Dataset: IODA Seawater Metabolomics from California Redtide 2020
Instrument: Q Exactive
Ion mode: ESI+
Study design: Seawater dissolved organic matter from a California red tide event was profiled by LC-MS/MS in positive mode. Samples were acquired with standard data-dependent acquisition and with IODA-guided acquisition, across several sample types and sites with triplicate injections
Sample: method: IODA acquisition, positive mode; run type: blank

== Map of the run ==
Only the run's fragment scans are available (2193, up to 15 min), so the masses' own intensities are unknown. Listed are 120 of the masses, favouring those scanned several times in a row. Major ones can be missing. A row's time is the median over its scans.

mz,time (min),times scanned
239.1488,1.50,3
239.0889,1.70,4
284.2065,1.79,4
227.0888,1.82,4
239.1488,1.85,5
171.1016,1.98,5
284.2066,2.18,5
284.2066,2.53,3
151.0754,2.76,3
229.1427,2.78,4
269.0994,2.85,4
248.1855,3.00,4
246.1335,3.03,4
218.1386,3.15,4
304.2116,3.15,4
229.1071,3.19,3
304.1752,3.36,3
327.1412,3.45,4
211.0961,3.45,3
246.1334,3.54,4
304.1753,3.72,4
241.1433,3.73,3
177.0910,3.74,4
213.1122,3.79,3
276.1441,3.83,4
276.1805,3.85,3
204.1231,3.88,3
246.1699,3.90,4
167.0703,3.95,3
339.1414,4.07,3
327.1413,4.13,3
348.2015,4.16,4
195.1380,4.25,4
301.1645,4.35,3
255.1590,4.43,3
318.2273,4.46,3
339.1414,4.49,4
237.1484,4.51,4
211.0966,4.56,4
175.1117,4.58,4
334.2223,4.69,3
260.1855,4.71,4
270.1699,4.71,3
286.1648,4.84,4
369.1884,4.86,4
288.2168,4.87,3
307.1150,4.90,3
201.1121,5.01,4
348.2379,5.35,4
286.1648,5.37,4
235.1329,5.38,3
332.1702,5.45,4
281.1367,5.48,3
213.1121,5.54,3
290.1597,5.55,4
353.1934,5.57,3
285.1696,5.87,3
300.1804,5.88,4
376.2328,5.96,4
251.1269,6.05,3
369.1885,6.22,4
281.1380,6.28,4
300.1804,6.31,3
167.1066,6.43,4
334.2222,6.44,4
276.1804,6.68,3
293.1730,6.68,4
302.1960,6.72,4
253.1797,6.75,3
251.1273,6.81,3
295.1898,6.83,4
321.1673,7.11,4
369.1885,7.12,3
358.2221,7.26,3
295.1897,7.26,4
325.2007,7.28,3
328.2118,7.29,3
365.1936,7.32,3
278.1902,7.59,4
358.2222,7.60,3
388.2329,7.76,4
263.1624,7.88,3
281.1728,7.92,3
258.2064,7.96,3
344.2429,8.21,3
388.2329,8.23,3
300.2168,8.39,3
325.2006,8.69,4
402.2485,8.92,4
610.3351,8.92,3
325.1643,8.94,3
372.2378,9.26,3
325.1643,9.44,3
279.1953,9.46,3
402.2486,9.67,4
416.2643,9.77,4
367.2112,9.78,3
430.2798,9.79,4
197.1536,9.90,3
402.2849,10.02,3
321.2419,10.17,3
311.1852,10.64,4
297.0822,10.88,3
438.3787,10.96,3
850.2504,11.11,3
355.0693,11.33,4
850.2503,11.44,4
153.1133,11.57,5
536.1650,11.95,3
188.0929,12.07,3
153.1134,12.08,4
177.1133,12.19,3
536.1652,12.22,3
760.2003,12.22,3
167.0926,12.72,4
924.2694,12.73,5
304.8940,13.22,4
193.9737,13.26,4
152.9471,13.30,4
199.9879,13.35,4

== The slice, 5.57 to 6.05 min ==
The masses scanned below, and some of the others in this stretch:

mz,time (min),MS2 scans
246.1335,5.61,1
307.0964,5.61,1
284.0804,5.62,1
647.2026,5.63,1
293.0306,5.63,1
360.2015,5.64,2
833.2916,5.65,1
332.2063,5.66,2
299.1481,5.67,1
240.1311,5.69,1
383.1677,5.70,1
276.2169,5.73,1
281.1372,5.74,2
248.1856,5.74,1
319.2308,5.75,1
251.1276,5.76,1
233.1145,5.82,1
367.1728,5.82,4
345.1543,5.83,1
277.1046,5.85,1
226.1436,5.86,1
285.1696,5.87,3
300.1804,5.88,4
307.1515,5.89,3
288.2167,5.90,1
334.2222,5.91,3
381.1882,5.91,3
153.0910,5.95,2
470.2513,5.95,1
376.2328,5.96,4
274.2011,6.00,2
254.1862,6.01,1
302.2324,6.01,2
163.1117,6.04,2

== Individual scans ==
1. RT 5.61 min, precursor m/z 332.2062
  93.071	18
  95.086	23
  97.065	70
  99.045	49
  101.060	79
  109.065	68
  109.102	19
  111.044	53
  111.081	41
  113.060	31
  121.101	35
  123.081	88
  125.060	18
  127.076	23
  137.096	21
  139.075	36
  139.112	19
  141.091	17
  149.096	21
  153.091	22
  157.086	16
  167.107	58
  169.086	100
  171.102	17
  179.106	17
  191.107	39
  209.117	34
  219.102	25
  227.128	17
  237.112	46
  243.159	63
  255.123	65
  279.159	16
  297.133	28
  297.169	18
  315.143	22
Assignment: Candidate ion formulas, none certain: C16H30NO6+ 0.56. Assuming C16H30NO6+: assigned ions: 297.169 C16H25O5+, 279.159 C16H23O4+, 255.123 C13H19O5+, 243.159 C13H23O4+, 237.112 C13H17O4+, 227.128 C12H19O4+, 219.102 C13H15O3+, 179.106 C11H15O2+, 171.102 C9H15O3+, 169.086 C9H13O3+, 167.107 C10H15O2+, 157.086 C8H13O3+, 153.091 C9H13O2+, 149.096 C10H13O+, 141.091 C8H13O2+, 139.112 C9H15O+, 139.075 C8H11O2+, 127.076 C7H11O2+, 125.060 C7H9O2+, 113.060 C6H9O2+, 111.081 C7H11O+, 111.044 C6H7O2+, 109.102 C8H13+, 109.065 C7H9O+, 101.060 C5H9O2+, 99.045 C5H7O2+, 97.065 C6H9O+, 95.086 C7H11+, 93.071 C7H9+. Precursor loses H2O + NH3 to 297.169.

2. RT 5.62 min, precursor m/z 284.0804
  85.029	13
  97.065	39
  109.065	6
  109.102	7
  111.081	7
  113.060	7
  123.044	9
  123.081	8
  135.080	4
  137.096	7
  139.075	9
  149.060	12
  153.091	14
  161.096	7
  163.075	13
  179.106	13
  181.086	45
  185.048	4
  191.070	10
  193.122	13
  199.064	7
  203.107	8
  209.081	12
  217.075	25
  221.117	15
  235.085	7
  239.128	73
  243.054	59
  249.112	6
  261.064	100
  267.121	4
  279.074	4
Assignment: Reads as calcium adduct ion (CaC8H21N2O4Cl+). Estimated probability 0.56.

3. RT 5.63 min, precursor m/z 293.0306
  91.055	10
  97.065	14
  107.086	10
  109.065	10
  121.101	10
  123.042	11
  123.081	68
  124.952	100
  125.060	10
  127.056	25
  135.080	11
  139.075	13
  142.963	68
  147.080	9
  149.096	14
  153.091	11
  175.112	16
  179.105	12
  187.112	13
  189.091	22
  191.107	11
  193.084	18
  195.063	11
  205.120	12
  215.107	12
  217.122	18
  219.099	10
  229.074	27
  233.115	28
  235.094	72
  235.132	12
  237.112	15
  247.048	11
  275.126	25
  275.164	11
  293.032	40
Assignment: Low-mass fragments fit 91.055 C7H7+.

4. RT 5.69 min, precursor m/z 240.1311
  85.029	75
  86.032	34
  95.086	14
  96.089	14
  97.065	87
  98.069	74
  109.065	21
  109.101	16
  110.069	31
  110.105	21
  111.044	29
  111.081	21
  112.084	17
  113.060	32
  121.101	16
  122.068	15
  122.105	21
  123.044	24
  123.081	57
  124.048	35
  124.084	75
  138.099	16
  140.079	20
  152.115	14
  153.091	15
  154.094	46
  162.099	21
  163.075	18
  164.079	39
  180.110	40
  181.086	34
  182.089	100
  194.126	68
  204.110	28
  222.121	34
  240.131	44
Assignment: Ion formula C13H19O4+; adduct and structure open. What was isolated is the M+1 isotope of that ion.

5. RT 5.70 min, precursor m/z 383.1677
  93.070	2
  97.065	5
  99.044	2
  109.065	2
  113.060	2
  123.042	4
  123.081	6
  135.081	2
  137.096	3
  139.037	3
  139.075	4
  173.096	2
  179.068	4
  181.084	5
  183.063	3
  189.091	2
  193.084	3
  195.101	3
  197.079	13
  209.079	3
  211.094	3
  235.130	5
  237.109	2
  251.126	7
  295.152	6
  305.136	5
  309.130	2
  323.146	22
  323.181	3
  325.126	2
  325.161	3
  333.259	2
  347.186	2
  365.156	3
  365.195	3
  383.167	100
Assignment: Ion formula probably C17H28NaO8+. Estimated probability 0.87.
Peak formulas, by exact mass:
383.167 precursor
365.156 C17H26NaO7+ (H2O lost)
325.161 C15H26NaO6+ (C2H2O2 lost)
325.126 C14H22NaO7+ (C3H6O lost)
323.146 C15H24NaO6+ (C2H4O2 lost)
309.130 C14H22NaO6+ (C3H6O2 lost)
305.136 C15H22NaO5+ (C2H6O3 lost)
295.152 C14H24NaO5+ (C3H4O3 lost)
251.126 C12H20NaO4+
235.130 C12H20NaO3+
211.094 C9H16NaO4+
209.079 C9H14NaO4+
197.079 C8H14NaO4+
195.101 C9H16NaO3+
193.084 C9H14NaO3+
189.091 C12H13O2+
183.063 C7H12NaO4+
181.084 C8H14NaO3+
179.068 C8H12NaO3+
173.096 C12H13O+
139.075 C8H11O2+
139.037 C5H8NaO3+
135.081 C9H11O+
123.042 C5H8NaO2+
113.060 C6H9O2+
109.065 C7H9O+
99.044 C5H7O2+
97.065 C6H9O+
93.070 C7H9+

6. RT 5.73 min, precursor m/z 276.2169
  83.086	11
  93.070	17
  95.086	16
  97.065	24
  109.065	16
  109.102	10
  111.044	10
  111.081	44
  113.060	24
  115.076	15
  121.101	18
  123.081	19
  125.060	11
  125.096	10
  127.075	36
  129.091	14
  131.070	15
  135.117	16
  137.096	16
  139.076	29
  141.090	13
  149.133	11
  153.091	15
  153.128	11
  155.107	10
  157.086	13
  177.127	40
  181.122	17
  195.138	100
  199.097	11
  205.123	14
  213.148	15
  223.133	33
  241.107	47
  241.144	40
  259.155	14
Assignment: Likely formula C14H26O4 ([M+NH4]+, ion C14H30NO4+). Estimated probability 0.75.
Peak formulas, by exact mass:
213.148 C12H21O3+
195.138 C12H19O2+
181.122 C11H17O2+
177.127 C12H17O+
149.133 C11H17+
139.076 C8H11O2+
135.117 C10H15+
131.070 C6H11O3+
129.091 C7H13O2+
127.075 C7H11O2+
125.096 C8H13O+
125.060 C7H9O2+
115.076 C6H11O2+
113.060 C6H9O2+
111.081 C7H11O+
111.044 C6H7O2+
109.102 C8H13+
109.065 C7H9O+
97.065 C6H9O+
95.086 C7H11+
93.070 C7H9+
83.086 C6H11+

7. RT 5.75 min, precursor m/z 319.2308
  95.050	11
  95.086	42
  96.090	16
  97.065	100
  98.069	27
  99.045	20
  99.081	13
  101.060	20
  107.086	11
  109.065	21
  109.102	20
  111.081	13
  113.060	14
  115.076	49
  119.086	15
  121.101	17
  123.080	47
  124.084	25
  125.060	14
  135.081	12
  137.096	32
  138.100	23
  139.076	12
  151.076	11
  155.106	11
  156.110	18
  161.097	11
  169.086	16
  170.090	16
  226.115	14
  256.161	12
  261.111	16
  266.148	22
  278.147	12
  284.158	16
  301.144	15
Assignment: Candidate ion formulas, none certain: C17H35O3S+ 0.18. Low-mass fragments fit 119.086 C9H11+, 109.102 C8H13+, 107.086 C8H11+, 101.060 C5H9O2+, 99.081 C6H11O+, 99.045 C5H7O2+, 95.086 C7H11+.

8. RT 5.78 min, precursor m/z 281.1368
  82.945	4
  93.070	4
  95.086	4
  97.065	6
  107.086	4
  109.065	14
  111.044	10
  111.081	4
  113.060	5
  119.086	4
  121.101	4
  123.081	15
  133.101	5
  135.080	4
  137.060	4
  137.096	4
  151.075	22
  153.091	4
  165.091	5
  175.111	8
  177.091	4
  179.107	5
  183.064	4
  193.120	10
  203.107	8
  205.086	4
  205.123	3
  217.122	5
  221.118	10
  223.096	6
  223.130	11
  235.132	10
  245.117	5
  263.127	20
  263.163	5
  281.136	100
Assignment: Precursor loses H2O to 263.127, 2 H2O to 245.117, CH2O2 to 235.132, C2H4O2 to 221.118. Low-mass fragments fit 133.101 C10H13+, 119.086 C9H11+, 107.086 C8H11+, 95.086 C7H11+, 93.070 C7H9+.

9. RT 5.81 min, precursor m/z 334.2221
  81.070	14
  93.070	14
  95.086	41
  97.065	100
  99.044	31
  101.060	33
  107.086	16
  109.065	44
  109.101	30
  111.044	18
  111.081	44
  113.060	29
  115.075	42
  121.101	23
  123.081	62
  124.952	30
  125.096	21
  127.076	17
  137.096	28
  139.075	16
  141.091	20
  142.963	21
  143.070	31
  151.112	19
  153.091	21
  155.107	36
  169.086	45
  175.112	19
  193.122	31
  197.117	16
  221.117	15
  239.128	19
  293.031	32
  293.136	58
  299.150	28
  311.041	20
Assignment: Ion formula probably C16H32NO6+. Estimated probability 0.74.
Peak formulas, by exact mass:
239.128 C13H19O4+
221.117 C13H17O3+
175.112 C12H15O+
169.086 C9H13O3+
155.107 C9H15O2+
153.091 C9H13O2+
151.112 C10H15O+
143.070 C7H11O3+
141.091 C8H13O2+
139.075 C8H11O2+
127.076 C7H11O2+
125.096 C8H13O+
115.075 C6H11O2+
113.060 C6H9O2+
111.081 C7H11O+
111.044 C6H7O2+
109.101 C8H13+
109.065 C7H9O+
107.086 C8H11+
101.060 C5H9O2+
99.044 C5H7O2+
97.065 C6H9O+
95.086 C7H11+
93.070 C7H9+
81.070 C6H9+

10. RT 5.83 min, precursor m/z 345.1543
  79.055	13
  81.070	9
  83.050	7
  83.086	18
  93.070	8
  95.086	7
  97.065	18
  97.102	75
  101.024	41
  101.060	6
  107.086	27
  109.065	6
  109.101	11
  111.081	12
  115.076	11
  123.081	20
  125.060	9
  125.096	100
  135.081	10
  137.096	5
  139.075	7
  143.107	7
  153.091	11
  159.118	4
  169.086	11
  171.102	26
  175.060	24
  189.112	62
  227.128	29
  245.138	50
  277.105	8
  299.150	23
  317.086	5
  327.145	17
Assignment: Ion formula probably C16H25O8+.
Peak formulas, by exact mass:
327.145 C16H23O7+ (H2O lost)
299.150 C15H23O6+ (CH2O2 lost)
245.138 C12H21O5+
227.128 C12H19O4+
189.112 C9H17O4+
175.060 C7H11O5+
171.102 C9H15O3+
169.086 C9H13O3+
159.118 C12H15+
153.091 C9H13O2+
143.107 C8H15O2+
139.075 C8H11O2+
135.081 C9H11O+
125.096 C8H13O+
125.060 C7H9O2+
115.076 C6H11O2+
111.081 C7H11O+
109.101 C8H13+
109.065 C7H9O+
107.086 C8H11+
101.060 C5H9O2+
101.024 C4H5O3+
97.102 C7H13+
97.065 C6H9O+
95.086 C7H11+
93.070 C7H9+
83.086 C6H11+
83.050 C5H7O+
81.070 C6H9+
79.055 C6H7+

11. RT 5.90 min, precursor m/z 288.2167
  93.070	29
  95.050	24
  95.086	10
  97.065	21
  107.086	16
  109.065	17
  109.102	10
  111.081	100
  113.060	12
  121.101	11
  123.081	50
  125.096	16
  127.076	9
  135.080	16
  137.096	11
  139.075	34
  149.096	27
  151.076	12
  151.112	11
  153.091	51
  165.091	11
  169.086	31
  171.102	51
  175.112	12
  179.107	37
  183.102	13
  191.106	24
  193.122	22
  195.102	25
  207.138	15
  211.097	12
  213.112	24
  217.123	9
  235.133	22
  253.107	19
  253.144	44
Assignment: Likely formula C15H26O4 ([M+NH4]+, ion C15H30NO4+). Estimated probability 0.85.
Peak formulas, by exact mass:
207.138 C13H19O2+
193.122 C12H17O2+
175.112 C12H15O+
171.102 C9H15O3+
153.091 C9H13O2+
151.112 C10H15O+
151.076 C9H11O2+
149.096 C10H13O+
139.075 C8H11O2+
135.080 C9H11O+
127.076 C7H11O2+
125.096 C8H13O+
113.060 C6H9O2+
111.081 C7H11O+
109.102 C8H13+
109.065 C7H9O+
107.086 C8H11+
97.065 C6H9O+
95.086 C7H11+
95.050 C6H7O+
93.070 C7H9+

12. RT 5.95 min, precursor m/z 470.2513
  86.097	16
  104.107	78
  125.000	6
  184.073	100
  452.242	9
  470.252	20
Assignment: Tentatively the lipid LPC 12:1;O2 (C20H40NO9P, [M+H]+). Estimated probability 0.56.
Peak formulas, by exact mass:
470.252 precursor
452.242 C20H39NO8P+ (H2O lost)
184.073 C5H15NO4P+
125.000 C2H6O4P+
104.107 C5H14NO+
86.097 C5H12N+

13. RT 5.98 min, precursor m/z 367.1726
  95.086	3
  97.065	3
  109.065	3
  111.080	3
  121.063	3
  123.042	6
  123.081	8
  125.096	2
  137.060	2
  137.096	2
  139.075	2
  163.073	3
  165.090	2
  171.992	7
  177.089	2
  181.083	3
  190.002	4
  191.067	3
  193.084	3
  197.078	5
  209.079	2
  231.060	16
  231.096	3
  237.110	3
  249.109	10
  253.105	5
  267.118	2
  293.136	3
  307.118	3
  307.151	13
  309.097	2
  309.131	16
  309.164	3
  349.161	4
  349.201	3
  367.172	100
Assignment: Ion formula probably C17H28NaO7+. Estimated probability 0.75.
Peak formulas, by exact mass:
367.172 precursor
349.161 C17H26NaO6+ (H2O lost)
309.131 C14H22NaO6+ (C3H6O lost)
309.097 C13H18NaO7+ (C4H10 lost)
307.151 C15H24NaO5+ (C2H4O2 lost)
307.118 C14H20NaO6+ (C3H8O lost)
293.136 C14H22NaO5+ (C3H6O2 lost)
253.105 C11H18NaO5+
249.109 C12H18NaO4+
237.110 C11H18NaO4+
209.079 C9H14NaO4+
197.078 C8H14NaO4+
193.084 C9H14NaO3+
181.083 C8H14NaO3+
177.089 C9H14NaO2+
165.090 C8H14NaO2+
163.073 C8H12NaO2+
139.075 C8H11O2+
137.060 C8H9O2+
125.096 C8H13O+
123.042 C5H8NaO2+
121.063 C6H10NaO+
111.080 C7H11O+
109.065 C7H9O+
97.065 C6H9O+
95.086 C7H11+

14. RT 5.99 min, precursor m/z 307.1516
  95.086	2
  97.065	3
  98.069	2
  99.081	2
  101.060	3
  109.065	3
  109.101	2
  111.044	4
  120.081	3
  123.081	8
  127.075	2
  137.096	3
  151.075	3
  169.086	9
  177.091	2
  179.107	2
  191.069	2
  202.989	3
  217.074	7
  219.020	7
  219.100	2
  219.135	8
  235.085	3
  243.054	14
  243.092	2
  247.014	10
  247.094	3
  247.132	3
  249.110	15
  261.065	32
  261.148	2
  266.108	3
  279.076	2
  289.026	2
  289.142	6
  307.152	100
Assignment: Precursor loses H2O to 289.142. Low-mass fragments fit 120.081 C8H10N+, 109.101 C8H13+, 95.086 C7H11+.

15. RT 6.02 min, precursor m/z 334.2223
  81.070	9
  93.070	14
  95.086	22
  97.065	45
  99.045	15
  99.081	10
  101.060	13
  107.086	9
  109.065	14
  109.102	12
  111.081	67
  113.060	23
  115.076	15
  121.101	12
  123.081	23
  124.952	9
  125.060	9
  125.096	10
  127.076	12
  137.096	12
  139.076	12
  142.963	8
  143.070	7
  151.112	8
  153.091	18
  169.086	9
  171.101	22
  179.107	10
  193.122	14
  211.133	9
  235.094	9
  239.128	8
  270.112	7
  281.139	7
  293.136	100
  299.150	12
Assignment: Ion formula probably C16H32NO6+. Estimated probability 0.66.
Peak formulas, by exact mass:
239.128 C13H19O4+
179.107 C11H15O2+
171.101 C9H15O3+
169.086 C9H13O3+
153.091 C9H13O2+
151.112 C10H15O+
143.070 C7H11O3+
139.076 C8H11O2+
127.076 C7H11O2+
125.096 C8H13O+
125.060 C7H9O2+
115.076 C6H11O2+
113.060 C6H9O2+
111.081 C7H11O+
109.102 C8H13+
109.065 C7H9O+
107.086 C8H11+
101.060 C5H9O2+
99.081 C6H11O+
99.045 C5H7O2+
97.065 C6H9O+
95.086 C7H11+
93.070 C7H9+
81.070 C6H9+

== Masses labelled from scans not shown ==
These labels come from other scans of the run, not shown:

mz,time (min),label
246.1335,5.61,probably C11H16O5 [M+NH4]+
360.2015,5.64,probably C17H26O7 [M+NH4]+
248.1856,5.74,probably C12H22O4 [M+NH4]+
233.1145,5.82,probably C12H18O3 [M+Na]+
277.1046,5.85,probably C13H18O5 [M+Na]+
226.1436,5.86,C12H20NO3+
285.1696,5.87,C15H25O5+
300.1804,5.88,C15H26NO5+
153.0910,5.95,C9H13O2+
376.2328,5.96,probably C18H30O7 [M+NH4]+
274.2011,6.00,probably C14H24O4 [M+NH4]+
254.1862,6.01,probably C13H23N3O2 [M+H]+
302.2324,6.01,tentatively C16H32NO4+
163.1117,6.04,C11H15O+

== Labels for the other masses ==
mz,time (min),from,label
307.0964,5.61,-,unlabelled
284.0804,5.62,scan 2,probably a calcium adduct ion
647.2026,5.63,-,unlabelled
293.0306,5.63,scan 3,unlabelled
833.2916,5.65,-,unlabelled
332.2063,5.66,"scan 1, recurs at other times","unlabelled (perhaps background, or a peak's tail)"
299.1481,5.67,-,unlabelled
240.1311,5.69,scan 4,perhaps an isotope peak of C13H19O4+
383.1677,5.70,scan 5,tentatively C17H28NaO8+
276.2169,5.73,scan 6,probably C14H26O4 [M+NH4]+
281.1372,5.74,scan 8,unlabelled
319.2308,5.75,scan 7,unlabelled
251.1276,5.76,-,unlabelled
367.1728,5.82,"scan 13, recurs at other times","tentatively C17H28NaO7+ (perhaps background, or a peak's tail)"
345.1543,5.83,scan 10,tentatively C16H25O8+
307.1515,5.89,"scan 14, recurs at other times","unlabelled (perhaps background, or a peak's tail)"
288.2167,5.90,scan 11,probably C15H26O4 [M+NH4]+
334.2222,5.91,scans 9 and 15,tentatively C16H32NO6+
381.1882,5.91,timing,probably [M+Na]+ of the molecule that gives 376.2328 (C18H30O7)
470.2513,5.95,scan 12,"tentatively LPC 12:1;O2, C20H40NO9P [M+H]+"

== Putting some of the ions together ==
- At 5.96 min, 2 masses probably come from one molecule, C18H30O7: 376.2328 [M+NH4]+ and 381.1882 [M+Na]+.